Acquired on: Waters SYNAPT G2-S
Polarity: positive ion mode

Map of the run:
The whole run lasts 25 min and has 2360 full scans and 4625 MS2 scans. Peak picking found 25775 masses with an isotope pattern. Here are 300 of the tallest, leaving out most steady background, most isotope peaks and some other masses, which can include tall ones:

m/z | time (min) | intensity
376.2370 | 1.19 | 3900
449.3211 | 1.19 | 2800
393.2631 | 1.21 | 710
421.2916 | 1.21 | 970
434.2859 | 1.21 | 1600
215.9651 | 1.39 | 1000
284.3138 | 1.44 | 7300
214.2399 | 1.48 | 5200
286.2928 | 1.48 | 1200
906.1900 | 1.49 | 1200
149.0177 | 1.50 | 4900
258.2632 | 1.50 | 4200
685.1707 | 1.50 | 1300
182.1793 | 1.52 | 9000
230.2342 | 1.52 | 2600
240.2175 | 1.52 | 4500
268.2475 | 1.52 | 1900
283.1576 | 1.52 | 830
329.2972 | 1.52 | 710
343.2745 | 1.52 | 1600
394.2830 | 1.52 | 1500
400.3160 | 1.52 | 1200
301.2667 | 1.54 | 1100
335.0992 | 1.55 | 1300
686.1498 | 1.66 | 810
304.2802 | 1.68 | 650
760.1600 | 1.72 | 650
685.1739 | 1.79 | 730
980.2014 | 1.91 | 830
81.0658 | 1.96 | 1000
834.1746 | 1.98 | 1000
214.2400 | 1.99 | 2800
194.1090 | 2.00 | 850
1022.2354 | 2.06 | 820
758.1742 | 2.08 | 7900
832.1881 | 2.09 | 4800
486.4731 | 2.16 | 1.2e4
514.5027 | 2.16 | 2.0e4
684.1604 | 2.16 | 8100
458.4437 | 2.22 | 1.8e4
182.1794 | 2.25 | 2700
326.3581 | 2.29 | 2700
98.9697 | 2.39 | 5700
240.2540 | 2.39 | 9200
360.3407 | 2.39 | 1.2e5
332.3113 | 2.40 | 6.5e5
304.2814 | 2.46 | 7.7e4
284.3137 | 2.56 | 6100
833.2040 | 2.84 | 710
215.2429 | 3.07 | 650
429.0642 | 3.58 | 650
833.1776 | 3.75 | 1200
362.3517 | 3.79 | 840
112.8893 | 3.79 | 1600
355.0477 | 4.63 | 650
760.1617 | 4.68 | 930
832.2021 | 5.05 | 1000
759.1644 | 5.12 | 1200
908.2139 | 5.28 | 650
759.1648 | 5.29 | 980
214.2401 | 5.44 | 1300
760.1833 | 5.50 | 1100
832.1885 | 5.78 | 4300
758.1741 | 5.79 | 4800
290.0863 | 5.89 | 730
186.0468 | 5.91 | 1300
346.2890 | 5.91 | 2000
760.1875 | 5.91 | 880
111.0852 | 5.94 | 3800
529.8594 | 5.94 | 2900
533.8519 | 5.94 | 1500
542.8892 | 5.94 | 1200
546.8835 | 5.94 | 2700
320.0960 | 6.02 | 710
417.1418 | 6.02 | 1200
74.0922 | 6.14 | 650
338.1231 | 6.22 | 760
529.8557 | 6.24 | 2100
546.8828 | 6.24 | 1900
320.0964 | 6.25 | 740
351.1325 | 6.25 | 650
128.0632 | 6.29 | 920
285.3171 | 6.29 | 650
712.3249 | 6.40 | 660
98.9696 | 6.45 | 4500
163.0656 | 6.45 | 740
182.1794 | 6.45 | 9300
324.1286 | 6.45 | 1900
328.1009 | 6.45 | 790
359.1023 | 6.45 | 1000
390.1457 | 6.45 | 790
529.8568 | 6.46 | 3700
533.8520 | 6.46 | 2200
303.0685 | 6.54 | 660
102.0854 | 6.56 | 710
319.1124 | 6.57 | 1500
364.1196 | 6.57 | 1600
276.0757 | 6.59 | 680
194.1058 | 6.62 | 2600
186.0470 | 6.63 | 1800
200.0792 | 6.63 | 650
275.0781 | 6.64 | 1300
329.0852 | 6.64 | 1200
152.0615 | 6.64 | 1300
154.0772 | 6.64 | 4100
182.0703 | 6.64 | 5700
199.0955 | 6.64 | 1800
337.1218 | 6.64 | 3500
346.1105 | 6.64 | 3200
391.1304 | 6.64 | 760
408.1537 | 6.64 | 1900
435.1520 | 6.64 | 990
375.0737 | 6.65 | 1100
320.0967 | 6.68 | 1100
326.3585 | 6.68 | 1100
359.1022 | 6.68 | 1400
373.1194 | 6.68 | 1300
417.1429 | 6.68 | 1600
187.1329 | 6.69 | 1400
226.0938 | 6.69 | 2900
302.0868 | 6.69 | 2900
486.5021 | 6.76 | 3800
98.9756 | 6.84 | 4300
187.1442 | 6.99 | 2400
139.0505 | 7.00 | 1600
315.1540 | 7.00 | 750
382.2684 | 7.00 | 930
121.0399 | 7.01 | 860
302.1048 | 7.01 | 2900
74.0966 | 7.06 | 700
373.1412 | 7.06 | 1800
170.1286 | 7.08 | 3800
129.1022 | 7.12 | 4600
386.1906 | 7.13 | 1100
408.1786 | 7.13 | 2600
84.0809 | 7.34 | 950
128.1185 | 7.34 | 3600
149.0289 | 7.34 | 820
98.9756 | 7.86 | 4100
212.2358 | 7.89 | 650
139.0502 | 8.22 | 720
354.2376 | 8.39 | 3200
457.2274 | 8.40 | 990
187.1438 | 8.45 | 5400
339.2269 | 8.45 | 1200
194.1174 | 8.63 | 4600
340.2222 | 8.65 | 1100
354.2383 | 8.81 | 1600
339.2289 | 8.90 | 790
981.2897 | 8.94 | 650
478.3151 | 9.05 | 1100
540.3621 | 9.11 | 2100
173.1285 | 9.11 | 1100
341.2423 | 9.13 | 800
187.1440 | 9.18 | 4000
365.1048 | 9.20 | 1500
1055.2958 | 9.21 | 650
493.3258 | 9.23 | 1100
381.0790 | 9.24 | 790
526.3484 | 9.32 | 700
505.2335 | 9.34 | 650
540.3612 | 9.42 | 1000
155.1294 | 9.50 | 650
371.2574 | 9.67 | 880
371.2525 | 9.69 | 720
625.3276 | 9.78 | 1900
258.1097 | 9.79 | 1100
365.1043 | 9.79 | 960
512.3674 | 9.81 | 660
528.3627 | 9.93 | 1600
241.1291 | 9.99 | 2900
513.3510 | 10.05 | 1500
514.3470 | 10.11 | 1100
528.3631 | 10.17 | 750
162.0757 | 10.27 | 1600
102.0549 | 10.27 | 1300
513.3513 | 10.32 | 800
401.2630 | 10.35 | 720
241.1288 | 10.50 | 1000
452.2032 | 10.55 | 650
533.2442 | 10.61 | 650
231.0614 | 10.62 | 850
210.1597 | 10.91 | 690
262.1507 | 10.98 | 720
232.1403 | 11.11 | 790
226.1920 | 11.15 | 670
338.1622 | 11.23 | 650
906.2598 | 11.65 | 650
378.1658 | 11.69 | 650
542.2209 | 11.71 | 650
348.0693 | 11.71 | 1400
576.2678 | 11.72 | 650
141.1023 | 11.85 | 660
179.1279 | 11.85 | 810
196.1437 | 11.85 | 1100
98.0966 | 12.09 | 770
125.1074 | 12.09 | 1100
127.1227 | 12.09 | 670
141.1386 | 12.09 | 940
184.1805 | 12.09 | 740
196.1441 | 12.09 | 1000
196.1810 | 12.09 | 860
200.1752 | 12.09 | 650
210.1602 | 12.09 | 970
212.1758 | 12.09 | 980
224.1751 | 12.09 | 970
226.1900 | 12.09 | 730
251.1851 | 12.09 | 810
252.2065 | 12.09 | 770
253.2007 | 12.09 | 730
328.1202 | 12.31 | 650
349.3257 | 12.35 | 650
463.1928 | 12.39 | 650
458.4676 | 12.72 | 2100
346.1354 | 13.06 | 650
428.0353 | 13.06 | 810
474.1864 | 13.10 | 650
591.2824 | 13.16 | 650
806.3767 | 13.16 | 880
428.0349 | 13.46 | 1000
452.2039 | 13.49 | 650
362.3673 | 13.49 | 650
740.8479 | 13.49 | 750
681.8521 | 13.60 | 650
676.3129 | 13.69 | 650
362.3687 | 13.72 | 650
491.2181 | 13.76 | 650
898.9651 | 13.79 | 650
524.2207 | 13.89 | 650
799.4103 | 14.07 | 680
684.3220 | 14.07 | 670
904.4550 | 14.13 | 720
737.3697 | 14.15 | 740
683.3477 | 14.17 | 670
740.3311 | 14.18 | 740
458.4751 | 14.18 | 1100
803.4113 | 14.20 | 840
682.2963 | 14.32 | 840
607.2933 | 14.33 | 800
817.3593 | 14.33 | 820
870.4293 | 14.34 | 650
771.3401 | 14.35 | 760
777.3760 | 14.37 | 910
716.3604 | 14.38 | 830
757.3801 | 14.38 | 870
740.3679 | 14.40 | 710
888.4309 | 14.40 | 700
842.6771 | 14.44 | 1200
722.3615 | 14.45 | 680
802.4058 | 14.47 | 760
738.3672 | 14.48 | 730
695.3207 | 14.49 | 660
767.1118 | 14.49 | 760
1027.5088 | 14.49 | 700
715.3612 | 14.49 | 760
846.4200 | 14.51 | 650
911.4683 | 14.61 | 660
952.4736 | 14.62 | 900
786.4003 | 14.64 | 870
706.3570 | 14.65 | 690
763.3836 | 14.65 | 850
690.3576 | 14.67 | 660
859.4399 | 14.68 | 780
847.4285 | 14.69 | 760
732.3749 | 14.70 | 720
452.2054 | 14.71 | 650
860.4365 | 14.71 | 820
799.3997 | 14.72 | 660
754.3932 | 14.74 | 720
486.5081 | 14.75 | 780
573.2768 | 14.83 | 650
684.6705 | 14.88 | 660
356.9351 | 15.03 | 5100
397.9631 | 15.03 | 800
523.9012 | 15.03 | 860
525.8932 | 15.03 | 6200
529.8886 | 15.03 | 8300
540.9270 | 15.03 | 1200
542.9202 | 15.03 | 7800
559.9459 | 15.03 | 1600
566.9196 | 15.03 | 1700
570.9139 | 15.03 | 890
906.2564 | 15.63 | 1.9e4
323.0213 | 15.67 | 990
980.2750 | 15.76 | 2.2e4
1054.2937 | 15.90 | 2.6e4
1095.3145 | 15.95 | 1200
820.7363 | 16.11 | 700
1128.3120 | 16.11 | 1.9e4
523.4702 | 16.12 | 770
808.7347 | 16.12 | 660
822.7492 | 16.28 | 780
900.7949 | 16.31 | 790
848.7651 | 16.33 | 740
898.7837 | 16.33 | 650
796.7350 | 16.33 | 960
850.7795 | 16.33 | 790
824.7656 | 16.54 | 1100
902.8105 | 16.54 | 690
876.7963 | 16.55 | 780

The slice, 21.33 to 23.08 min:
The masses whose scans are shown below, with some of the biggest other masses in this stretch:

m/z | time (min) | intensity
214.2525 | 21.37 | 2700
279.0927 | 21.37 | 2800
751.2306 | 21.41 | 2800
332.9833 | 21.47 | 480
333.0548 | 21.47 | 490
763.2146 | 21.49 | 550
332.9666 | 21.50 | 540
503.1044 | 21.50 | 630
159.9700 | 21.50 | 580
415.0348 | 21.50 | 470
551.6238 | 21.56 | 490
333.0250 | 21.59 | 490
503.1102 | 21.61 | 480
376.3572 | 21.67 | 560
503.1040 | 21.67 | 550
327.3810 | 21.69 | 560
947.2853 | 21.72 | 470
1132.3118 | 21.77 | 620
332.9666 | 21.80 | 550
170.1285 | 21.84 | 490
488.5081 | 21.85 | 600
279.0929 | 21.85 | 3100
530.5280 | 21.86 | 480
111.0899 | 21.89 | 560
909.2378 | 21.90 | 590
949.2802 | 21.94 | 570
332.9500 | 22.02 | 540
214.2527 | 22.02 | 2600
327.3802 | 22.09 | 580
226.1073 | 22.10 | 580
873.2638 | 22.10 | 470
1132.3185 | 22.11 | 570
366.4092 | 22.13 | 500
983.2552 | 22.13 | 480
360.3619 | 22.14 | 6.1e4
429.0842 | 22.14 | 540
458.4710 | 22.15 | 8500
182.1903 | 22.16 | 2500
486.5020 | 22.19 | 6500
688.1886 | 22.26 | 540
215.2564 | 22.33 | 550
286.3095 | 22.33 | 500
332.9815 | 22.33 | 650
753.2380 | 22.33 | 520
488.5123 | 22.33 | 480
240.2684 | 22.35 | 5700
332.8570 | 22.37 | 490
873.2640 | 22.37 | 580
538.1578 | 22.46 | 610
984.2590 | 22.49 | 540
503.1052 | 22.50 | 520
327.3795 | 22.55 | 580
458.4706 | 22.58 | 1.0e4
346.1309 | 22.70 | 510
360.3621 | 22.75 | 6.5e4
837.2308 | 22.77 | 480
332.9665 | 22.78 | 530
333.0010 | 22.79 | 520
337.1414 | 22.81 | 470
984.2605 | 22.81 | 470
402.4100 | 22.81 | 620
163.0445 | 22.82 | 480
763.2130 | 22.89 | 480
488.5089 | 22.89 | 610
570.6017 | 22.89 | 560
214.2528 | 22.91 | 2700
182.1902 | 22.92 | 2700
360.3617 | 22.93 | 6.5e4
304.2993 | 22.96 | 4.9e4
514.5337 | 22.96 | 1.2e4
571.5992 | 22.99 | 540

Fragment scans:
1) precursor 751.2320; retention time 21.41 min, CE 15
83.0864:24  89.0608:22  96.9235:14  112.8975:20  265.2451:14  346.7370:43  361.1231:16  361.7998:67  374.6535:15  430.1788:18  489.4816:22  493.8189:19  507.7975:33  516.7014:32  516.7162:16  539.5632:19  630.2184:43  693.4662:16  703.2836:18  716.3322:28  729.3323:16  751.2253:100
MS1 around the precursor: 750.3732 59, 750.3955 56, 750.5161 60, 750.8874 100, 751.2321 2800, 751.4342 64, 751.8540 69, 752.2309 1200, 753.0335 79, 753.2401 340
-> By mass alone: 89.0608 C4H9O2+, 83.0864 C6H11+.

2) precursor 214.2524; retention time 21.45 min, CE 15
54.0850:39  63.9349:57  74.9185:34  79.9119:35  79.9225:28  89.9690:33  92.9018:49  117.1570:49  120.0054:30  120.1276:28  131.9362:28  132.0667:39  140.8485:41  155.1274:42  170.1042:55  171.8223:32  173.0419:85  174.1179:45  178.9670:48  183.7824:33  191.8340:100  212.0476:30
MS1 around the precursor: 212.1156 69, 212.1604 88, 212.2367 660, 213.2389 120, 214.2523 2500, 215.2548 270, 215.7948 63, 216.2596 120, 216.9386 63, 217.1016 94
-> Ion formula probably C14H32N+. Much of the strong signal is not assigned to this ion.

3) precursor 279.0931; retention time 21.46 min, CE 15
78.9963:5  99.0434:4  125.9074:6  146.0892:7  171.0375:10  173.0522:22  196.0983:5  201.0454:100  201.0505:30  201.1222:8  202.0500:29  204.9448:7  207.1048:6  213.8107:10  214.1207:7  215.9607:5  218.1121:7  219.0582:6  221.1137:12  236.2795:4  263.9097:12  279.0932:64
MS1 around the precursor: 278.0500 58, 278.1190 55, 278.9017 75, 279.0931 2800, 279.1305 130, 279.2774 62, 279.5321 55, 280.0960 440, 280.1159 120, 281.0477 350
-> Tentatively Triphenylphosphine oxide, O=P(c1ccccc1)(c1ccccc1)c1ccccc1 (C18H15OP, [M+H]+).
Ranked candidates for C18H15OP [M+H]+: Triphenylphosphine oxide, O=P(c1ccccc1)(c1ccccc1)c1ccccc1: 0.62 | none of these: 0.38
Peak assignments: 201.0454 = C12H10OP+ | 279.0932 = precursor

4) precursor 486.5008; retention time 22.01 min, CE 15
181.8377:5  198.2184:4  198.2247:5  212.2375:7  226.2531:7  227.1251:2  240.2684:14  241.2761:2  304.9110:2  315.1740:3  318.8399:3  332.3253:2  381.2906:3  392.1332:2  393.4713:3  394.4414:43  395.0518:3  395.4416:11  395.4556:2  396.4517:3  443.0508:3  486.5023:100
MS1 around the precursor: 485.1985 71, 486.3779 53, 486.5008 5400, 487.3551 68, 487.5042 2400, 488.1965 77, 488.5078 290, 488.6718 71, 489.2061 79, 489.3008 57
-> Ion formula probably C34H64N+. This scan alone may not settle the call.
Ranked candidates for C34H64N [M]+: benzyl-dimethyl-pentacosylazanium, CCCCCCCCCCCCCCCCCCCCCCCCC[N+](C)(C)Cc1ccccc1: 0.13 | benzyl-tri(nonyl)azanium, CCCCCCCCC[N+](CCCCCCCCC)(CCCCCCCCC)Cc1ccccc1: 0.03 | none of these: 0.84
Peak assignments: 212.2375 = C14H30N+ | 226.2531 = C15H32N+ | 240.2684 = C16H34N+ | 394.4414 = C27H56N+ | 395.4556 = C28H59+ | 396.4517 = C27H58N+ | 486.5023 = precursor

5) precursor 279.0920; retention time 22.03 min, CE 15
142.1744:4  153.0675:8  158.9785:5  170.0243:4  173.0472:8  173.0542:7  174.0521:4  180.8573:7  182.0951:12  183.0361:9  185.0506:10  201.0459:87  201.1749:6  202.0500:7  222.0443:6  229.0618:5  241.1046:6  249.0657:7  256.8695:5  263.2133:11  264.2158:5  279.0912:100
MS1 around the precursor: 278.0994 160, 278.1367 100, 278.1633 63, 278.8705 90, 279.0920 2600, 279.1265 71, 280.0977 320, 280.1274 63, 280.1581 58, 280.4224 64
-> Tentatively Triphenylphosphine oxide, O=P(c1ccccc1)(c1ccccc1)c1ccccc1 (C18H15OP, [M+H]+). Class: Benzene and substituted derivatives.
Ranked candidates for C18H15OP [M+H]+: Triphenylphosphine oxide, O=P(c1ccccc1)(c1ccccc1)c1ccccc1: 0.62 | 2-diphenylphosphanylphenol, Oc1ccccc1P(c1ccccc1)c1ccccc1: 0.10 | 4-diphenylphosphanylphenol, Oc1ccc(P(c2ccccc2)c2ccccc2)cc1: 0.06 | none of these: 0.22
Peak assignments: 201.0459 = C12H10OP+ | 279.0912 = precursor

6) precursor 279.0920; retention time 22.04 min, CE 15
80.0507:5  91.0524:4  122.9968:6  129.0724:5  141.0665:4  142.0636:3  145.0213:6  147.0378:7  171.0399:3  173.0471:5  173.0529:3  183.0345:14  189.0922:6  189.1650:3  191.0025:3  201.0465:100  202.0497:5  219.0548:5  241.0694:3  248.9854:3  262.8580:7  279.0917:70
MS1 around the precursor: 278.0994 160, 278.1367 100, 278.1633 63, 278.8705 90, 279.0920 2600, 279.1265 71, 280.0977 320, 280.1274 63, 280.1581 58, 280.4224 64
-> Tentatively Triphenylphosphine oxide, O=P(c1ccccc1)(c1ccccc1)c1ccccc1 (C18H15OP, [M+H]+). This scan alone may not settle the call.
Ranked candidates for C18H15OP [M+H]+: Triphenylphosphine oxide, O=P(c1ccccc1)(c1ccccc1)c1ccccc1: 0.58 | 2-diphenylphosphanylphenol, Oc1ccccc1P(c1ccccc1)c1ccccc1: 0.09 | 4-diphenylphosphanylphenol, Oc1ccc(P(c2ccccc2)c2ccccc2)cc1: 0.05 | none of these: 0.28
Peak assignments: 201.0465 = C12H10OP+ | 279.0917 = precursor

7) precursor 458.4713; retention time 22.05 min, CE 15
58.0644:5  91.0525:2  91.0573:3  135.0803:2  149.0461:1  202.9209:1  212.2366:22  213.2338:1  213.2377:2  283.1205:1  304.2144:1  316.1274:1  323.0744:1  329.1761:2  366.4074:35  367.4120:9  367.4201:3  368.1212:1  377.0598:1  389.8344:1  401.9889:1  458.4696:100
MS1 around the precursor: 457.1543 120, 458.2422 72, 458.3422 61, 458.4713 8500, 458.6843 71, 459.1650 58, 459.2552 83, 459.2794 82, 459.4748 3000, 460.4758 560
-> Likely benzyl-didodecyl-methylazanium, CCCCCCCCCCCC[N+](C)(CCCCCCCCCCCC)Cc1ccccc1 or a close isomer (C32H60N, [M]+).
Peak assignments: 58.0644 = C3H8N+ | 91.0525 = C7H7+ | 212.2366 = C14H30N+ | 366.4074 = C25H52N+ | 458.4696 = precursor

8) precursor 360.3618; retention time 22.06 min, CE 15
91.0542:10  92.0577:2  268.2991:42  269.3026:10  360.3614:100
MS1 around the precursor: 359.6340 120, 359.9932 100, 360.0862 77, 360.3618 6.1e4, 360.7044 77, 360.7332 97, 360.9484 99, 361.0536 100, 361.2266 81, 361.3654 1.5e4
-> Likely Cetalkonium, CCCCCCCCCCCCCCCC[N+](C)(C)Cc1ccccc1 or a close isomer (C25H46N, [M]+).
Peak assignments: 91.0542 = C7H7+ | 268.2991 = C18H38N+ | 360.3614 = precursor

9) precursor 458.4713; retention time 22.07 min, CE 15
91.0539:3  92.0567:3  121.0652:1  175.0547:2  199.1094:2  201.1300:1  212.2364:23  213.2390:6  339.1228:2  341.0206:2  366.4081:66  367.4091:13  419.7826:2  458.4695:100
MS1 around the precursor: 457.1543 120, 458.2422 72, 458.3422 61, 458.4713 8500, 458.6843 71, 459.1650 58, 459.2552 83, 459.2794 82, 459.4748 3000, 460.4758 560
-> Ion formula probably C32H60N+. This scan alone may not settle the call.
Ranked candidates for C32H60N [M]+: benzyl-didodecyl-methylazanium, CCCCCCCCCCCC[N+](C)(CCCCCCCCCCCC)Cc1ccccc1: 0.32 | none of these: 0.68
Peak assignments: 91.0539 = C7H7+ | 212.2364 = C14H30N+ | 366.4081 = C25H52N+ | 458.4695 = precursor

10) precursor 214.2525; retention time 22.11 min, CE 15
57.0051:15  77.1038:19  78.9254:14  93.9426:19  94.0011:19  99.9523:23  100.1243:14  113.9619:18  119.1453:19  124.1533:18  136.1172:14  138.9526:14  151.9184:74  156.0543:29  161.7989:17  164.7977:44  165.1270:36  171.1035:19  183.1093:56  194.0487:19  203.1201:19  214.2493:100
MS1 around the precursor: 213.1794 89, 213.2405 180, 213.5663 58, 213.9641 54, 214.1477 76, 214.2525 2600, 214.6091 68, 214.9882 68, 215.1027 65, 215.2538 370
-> Ion formula probably C14H32N+. Much of the strong signal is not assigned to this ion.

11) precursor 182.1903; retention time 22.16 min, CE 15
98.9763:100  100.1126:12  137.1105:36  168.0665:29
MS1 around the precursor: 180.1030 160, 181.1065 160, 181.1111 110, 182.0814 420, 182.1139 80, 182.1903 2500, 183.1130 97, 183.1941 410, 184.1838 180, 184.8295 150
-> Ion formula probably C12H24N+. Much of the strong signal is not assigned to this ion.

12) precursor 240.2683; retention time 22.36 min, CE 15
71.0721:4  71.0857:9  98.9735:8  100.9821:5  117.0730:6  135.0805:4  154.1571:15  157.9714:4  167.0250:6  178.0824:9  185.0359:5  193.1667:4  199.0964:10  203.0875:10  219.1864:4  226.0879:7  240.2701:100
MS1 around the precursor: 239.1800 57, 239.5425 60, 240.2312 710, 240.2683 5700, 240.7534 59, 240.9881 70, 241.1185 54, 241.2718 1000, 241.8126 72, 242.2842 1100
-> Ion formula probably C16H34N+. May be an in-source fragment.

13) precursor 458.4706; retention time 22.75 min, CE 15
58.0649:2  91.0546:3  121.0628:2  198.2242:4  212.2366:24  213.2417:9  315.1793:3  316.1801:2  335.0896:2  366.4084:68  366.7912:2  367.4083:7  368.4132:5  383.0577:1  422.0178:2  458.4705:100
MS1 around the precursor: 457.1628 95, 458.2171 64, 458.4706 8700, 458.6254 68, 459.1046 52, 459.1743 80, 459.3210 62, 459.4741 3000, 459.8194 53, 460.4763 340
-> Neutral losses: C3H9NO2 to 367.4083. Tentative formulas, best first: C32H60N+, score 0.24.

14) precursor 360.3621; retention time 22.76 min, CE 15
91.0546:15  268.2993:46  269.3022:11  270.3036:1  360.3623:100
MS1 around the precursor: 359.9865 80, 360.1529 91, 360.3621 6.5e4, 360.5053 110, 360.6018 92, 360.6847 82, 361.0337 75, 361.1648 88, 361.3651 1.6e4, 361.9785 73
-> Likely Cetalkonium, CCCCCCCCCCCCCCCC[N+](C)(C)Cc1ccccc1 or a close isomer (C25H46N, [M]+). Class: Benzene and substituted derivatives.
Peak assignments: 91.0546 = C7H7+ | 268.2993 = C18H38N+ | 360.3623 = precursor

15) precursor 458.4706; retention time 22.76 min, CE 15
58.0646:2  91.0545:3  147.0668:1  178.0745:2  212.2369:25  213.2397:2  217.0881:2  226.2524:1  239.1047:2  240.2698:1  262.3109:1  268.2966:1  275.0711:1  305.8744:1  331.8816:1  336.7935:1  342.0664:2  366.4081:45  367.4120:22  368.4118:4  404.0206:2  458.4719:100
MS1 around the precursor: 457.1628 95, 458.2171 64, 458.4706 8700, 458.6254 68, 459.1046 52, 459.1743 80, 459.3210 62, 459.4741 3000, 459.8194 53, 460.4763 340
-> Likely benzyl-didodecyl-methylazanium, CCCCCCCCCCCC[N+](C)(CCCCCCCCCCCC)Cc1ccccc1 or a close isomer (C32H60N, [M]+).
Peak assignments: 58.0646 = C3H8N+ | 91.0545 = C7H7+ | 212.2369 = C14H30N+ | 366.4081 = C25H52N+ | 458.4719 = precursor

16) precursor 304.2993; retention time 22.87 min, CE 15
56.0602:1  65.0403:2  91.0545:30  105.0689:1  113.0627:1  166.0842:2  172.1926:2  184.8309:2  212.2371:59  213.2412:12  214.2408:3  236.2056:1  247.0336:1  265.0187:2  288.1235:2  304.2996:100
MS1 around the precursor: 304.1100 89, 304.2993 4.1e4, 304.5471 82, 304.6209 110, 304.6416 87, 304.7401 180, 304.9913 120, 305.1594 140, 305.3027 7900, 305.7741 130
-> Likely Benzododecinium, CCCCCCCCCCCC[N+](C)(C)Cc1ccccc1 or a close isomer (C21H38N, [M]+). This scan alone may not settle the call.
Peak assignments: 91.0545 = C7H7+ | 212.2371 = C14H30N+ | 304.2996 = precursor

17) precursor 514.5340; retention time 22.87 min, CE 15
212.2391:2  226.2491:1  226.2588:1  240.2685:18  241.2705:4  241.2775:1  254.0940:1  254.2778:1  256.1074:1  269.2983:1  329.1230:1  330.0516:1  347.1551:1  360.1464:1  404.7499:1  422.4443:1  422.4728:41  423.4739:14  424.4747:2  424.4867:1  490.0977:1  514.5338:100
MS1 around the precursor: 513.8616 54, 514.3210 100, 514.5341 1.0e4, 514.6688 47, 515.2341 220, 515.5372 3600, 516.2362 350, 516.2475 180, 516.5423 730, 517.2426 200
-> Tentatively benzyl-methyl-di(tetradecyl)azanium, CCCCCCCCCCCCCC[N+](C)(CCCCCCCCCCCCCC)Cc1ccccc1 or a related isomer (C36H68N, [M]+).
Ranked candidates for C36H68N [M]+: benzyl-methyl-di(tetradecyl)azanium, CCCCCCCCCCCCCC[N+](C)(CCCCCCCCCCCCCC)Cc1ccccc1: 0.37 | CCCCCCCCCCCCCCC[N+](C)(CCCCCCCCCCCCC)Cc1ccccc1 (in silico): 0.05 | none of these: 0.58
Peak assignments: 240.2685 = C16H34N+ | 422.4728 = C29H60N+ | 514.5338 = precursor

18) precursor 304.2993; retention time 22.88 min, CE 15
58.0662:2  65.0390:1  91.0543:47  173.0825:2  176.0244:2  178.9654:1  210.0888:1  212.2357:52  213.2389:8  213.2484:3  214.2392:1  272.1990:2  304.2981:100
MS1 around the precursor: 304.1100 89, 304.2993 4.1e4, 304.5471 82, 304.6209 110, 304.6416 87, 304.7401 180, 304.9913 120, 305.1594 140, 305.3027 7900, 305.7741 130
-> Likely Benzododecinium, CCCCCCCCCCCC[N+](C)(C)Cc1ccccc1 or a close isomer (C21H38N, [M]+). Class: Benzene and substituted derivatives. This scan alone may not settle the call.
Peak assignments: 91.0543 = C7H7+ | 212.2357 = C14H30N+ | 304.2981 = precursor

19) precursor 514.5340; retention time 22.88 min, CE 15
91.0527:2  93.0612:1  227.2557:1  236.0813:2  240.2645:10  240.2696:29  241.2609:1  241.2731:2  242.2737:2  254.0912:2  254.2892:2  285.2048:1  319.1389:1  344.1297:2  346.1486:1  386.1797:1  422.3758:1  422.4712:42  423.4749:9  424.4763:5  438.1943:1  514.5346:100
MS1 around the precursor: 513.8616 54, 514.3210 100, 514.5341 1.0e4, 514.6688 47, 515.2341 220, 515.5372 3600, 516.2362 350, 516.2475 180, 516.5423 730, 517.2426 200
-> Ion formula probably C36H68N+.
Ranked candidates for C36H68N [M]+: benzyl-methyl-di(tetradecyl)azanium, CCCCCCCCCCCCCC[N+](C)(CCCCCCCCCCCCCC)Cc1ccccc1: 0.33 | none of these: 0.67
Peak assignments: 91.0527 = C7H7+ | 240.2696 = C16H34N+ | 422.4712 = C29H60N+ | 514.5346 = precursor

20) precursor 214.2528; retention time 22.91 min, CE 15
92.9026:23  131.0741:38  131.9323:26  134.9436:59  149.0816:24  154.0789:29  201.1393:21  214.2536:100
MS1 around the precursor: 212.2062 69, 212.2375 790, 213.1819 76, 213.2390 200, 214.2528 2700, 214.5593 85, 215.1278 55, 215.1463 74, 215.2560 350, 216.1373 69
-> Ion formula probably C14H32N+. Much of the strong signal is not assigned to this ion.

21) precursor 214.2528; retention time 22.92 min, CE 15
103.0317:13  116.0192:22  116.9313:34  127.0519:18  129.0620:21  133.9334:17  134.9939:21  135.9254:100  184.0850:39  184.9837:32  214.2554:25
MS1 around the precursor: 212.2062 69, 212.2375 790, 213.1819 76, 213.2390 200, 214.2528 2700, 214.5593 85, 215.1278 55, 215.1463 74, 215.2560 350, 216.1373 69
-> Ion formula probably C14H32N+. Much of the strong signal is not assigned to this ion.

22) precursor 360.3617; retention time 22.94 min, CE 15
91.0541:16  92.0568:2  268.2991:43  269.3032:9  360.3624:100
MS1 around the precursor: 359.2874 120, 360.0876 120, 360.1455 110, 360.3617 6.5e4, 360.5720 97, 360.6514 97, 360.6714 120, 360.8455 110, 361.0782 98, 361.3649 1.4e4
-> Likely Cetalkonium, CCCCCCCCCCCCCCCC[N+](C)(C)Cc1ccccc1 or a close isomer (C25H46N, [M]+).
Peak assignments: 91.0541 = C7H7+ | 268.2991 = C18H38N+ | 360.3624 = precursor

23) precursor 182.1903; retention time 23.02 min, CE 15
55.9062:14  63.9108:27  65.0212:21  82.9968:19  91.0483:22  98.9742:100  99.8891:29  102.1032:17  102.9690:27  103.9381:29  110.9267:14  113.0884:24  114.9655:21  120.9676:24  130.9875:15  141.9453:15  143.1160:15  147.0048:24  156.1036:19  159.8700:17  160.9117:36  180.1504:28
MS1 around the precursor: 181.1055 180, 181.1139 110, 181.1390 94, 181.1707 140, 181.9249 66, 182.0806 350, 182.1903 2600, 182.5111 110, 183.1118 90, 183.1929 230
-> Ion formula probably C12H24N+. Much of the strong signal is not assigned to this ion.

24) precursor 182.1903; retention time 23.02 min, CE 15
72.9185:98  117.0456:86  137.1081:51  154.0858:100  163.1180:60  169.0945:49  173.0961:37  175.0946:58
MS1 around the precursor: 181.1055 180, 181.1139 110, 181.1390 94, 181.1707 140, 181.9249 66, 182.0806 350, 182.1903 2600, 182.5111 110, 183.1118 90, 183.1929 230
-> Ion formula probably C12H24N+. Much of the strong signal is not assigned to this ion.

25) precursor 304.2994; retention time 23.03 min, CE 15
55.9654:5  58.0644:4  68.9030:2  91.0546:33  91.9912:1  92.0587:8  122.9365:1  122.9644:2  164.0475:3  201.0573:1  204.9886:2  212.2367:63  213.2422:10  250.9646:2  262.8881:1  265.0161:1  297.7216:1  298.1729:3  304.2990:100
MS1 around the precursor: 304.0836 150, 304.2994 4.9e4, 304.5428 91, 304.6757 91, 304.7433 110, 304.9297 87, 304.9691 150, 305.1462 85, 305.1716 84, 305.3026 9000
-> Likely Benzododecinium, CCCCCCCCCCCC[N+](C)(C)Cc1ccccc1 or a close isomer (C21H38N, [M]+). Class: Benzene and substituted derivatives. This scan alone may not settle the call.
Peak assignments: 58.0644 = C3H8N+ | 91.0546 = C7H7+ | 212.2367 = C14H30N+ | 304.2990 = precursor

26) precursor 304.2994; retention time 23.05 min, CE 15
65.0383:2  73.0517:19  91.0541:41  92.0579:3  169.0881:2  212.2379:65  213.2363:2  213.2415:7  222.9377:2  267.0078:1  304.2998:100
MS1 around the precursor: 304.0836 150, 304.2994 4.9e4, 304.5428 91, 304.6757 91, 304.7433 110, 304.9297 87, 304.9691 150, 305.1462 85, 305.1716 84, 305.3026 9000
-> Likely Benzododecinium, CCCCCCCCCCCC[N+](C)(C)Cc1ccccc1 or a close isomer (C21H38N, [M]+). This scan alone may not settle the call.
Peak assignments: 91.0541 = C7H7+ | 212.2379 = C14H30N+ | 304.2998 = precursor

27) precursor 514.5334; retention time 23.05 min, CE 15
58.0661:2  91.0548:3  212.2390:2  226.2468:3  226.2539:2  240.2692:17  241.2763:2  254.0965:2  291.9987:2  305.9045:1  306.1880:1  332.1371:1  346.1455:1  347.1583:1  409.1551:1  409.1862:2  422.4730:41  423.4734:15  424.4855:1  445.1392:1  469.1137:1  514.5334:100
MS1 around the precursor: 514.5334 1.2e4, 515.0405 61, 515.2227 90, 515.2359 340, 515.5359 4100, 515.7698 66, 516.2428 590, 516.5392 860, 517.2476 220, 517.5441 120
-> Tentatively benzyl-methyl-di(tetradecyl)azanium, CCCCCCCCCCCCCC[N+](C)(CCCCCCCCCCCCCC)Cc1ccccc1 or a related isomer (C36H68N, [M]+).
Ranked candidates for C36H68N [M]+: benzyl-methyl-di(tetradecyl)azanium, CCCCCCCCCCCCCC[N+](C)(CCCCCCCCCCCCCC)Cc1ccccc1: 0.37 | CCCCCCCCCCCCCCC[N+](C)(CCCCCCCCCCCCC)Cc1ccccc1 (in silico): 0.05 | none of these: 0.58
Peak assignments: 58.0661 = C3H8N+ | 91.0548 = C7H7+ | 226.2539 = C15H32N+ | 240.2692 = C16H34N+ | 422.4730 = C29H60N+ | 514.5334 = precursor

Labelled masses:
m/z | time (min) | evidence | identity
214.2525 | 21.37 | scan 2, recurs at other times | tentatively C14H32N+ (the spectrum may be mixed) (perhaps background, or a peak's tail)
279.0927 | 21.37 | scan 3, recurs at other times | tentatively Triphenylphosphine oxide, C18H15OP [M+H]+, usually a lab contaminant (perhaps background, or a peak's tail)
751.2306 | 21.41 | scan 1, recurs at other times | unknown (perhaps background, or a peak's tail)
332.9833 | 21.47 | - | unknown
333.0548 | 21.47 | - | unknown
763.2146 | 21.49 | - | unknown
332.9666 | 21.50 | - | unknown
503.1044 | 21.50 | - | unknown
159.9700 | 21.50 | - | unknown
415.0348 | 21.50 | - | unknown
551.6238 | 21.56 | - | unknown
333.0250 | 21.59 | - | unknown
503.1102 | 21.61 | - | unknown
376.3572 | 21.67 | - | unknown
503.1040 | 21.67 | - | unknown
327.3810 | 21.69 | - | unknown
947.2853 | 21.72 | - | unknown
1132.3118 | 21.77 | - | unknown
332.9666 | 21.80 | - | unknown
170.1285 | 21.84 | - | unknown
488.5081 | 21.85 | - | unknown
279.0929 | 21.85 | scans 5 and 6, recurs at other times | tentatively Triphenylphosphine oxide, C18H15OP [M+H]+, usually a lab contaminant (perhaps background, or a peak's tail)
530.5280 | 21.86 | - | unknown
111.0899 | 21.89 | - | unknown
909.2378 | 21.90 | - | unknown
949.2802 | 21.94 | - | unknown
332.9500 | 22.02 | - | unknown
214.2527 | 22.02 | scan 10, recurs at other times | tentatively C14H32N+ (the spectrum may be mixed) (perhaps background, or a peak's tail)
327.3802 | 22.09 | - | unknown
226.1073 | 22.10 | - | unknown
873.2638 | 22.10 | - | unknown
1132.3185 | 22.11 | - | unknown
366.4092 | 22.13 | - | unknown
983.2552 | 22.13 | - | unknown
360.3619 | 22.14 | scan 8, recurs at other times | likely Cetalkonium or an isomer, C25H46N [M]+, usually a lab contaminant (perhaps background, or a peak's tail)
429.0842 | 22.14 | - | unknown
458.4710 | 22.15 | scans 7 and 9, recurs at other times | likely benzyl-didodecyl-methylazanium or an isomer, C32H60N [M]+, usually a lab contaminant (perhaps background, or a peak's tail)
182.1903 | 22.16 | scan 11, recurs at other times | tentatively C12H24N+ (the spectrum may be mixed) (perhaps background, or a peak's tail)
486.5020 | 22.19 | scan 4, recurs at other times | tentatively C34H64N+ (perhaps background, or a peak's tail)
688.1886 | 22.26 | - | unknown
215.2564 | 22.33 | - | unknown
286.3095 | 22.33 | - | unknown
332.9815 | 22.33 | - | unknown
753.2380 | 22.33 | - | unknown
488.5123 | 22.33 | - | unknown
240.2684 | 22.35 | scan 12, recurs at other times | tentatively C16H34N+ (perhaps background, or a peak's tail)
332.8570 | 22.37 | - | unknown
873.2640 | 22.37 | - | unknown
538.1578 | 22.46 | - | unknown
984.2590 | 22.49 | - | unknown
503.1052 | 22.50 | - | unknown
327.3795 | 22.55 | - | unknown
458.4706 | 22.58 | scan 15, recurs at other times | likely benzyl-didodecyl-methylazanium or an isomer, C32H60N [M]+, usually a lab contaminant (perhaps background, or a peak's tail)
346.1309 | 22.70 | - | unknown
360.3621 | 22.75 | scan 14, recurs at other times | likely Cetalkonium or an isomer, C25H46N [M]+, usually a lab contaminant (perhaps background, or a peak's tail)
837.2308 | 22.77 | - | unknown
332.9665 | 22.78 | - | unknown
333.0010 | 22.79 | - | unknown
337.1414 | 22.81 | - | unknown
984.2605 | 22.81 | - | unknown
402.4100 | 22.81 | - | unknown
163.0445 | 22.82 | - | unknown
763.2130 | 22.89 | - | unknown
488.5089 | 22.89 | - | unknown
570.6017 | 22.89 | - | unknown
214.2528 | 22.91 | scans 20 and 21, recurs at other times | tentatively C14H32N+ (the spectrum may be mixed) (perhaps background, or a peak's tail)
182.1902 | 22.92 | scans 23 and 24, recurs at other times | tentatively C12H24N+ (the spectrum may be mixed) (perhaps background, or a peak's tail)
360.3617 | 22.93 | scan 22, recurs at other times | likely Cetalkonium or an isomer, C25H46N [M]+, usually a lab contaminant (perhaps background, or a peak's tail)
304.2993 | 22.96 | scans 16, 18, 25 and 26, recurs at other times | likely Benzododecinium or an isomer, C21H38N [M]+, usually a lab contaminant (perhaps background, or a peak's tail)
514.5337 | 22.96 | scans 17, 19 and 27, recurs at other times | tentatively benzyl-methyl-di(tetradecyl)azanium or an isomer, C36H68N [M]+, usually a lab contaminant (perhaps background, or a peak's tail)
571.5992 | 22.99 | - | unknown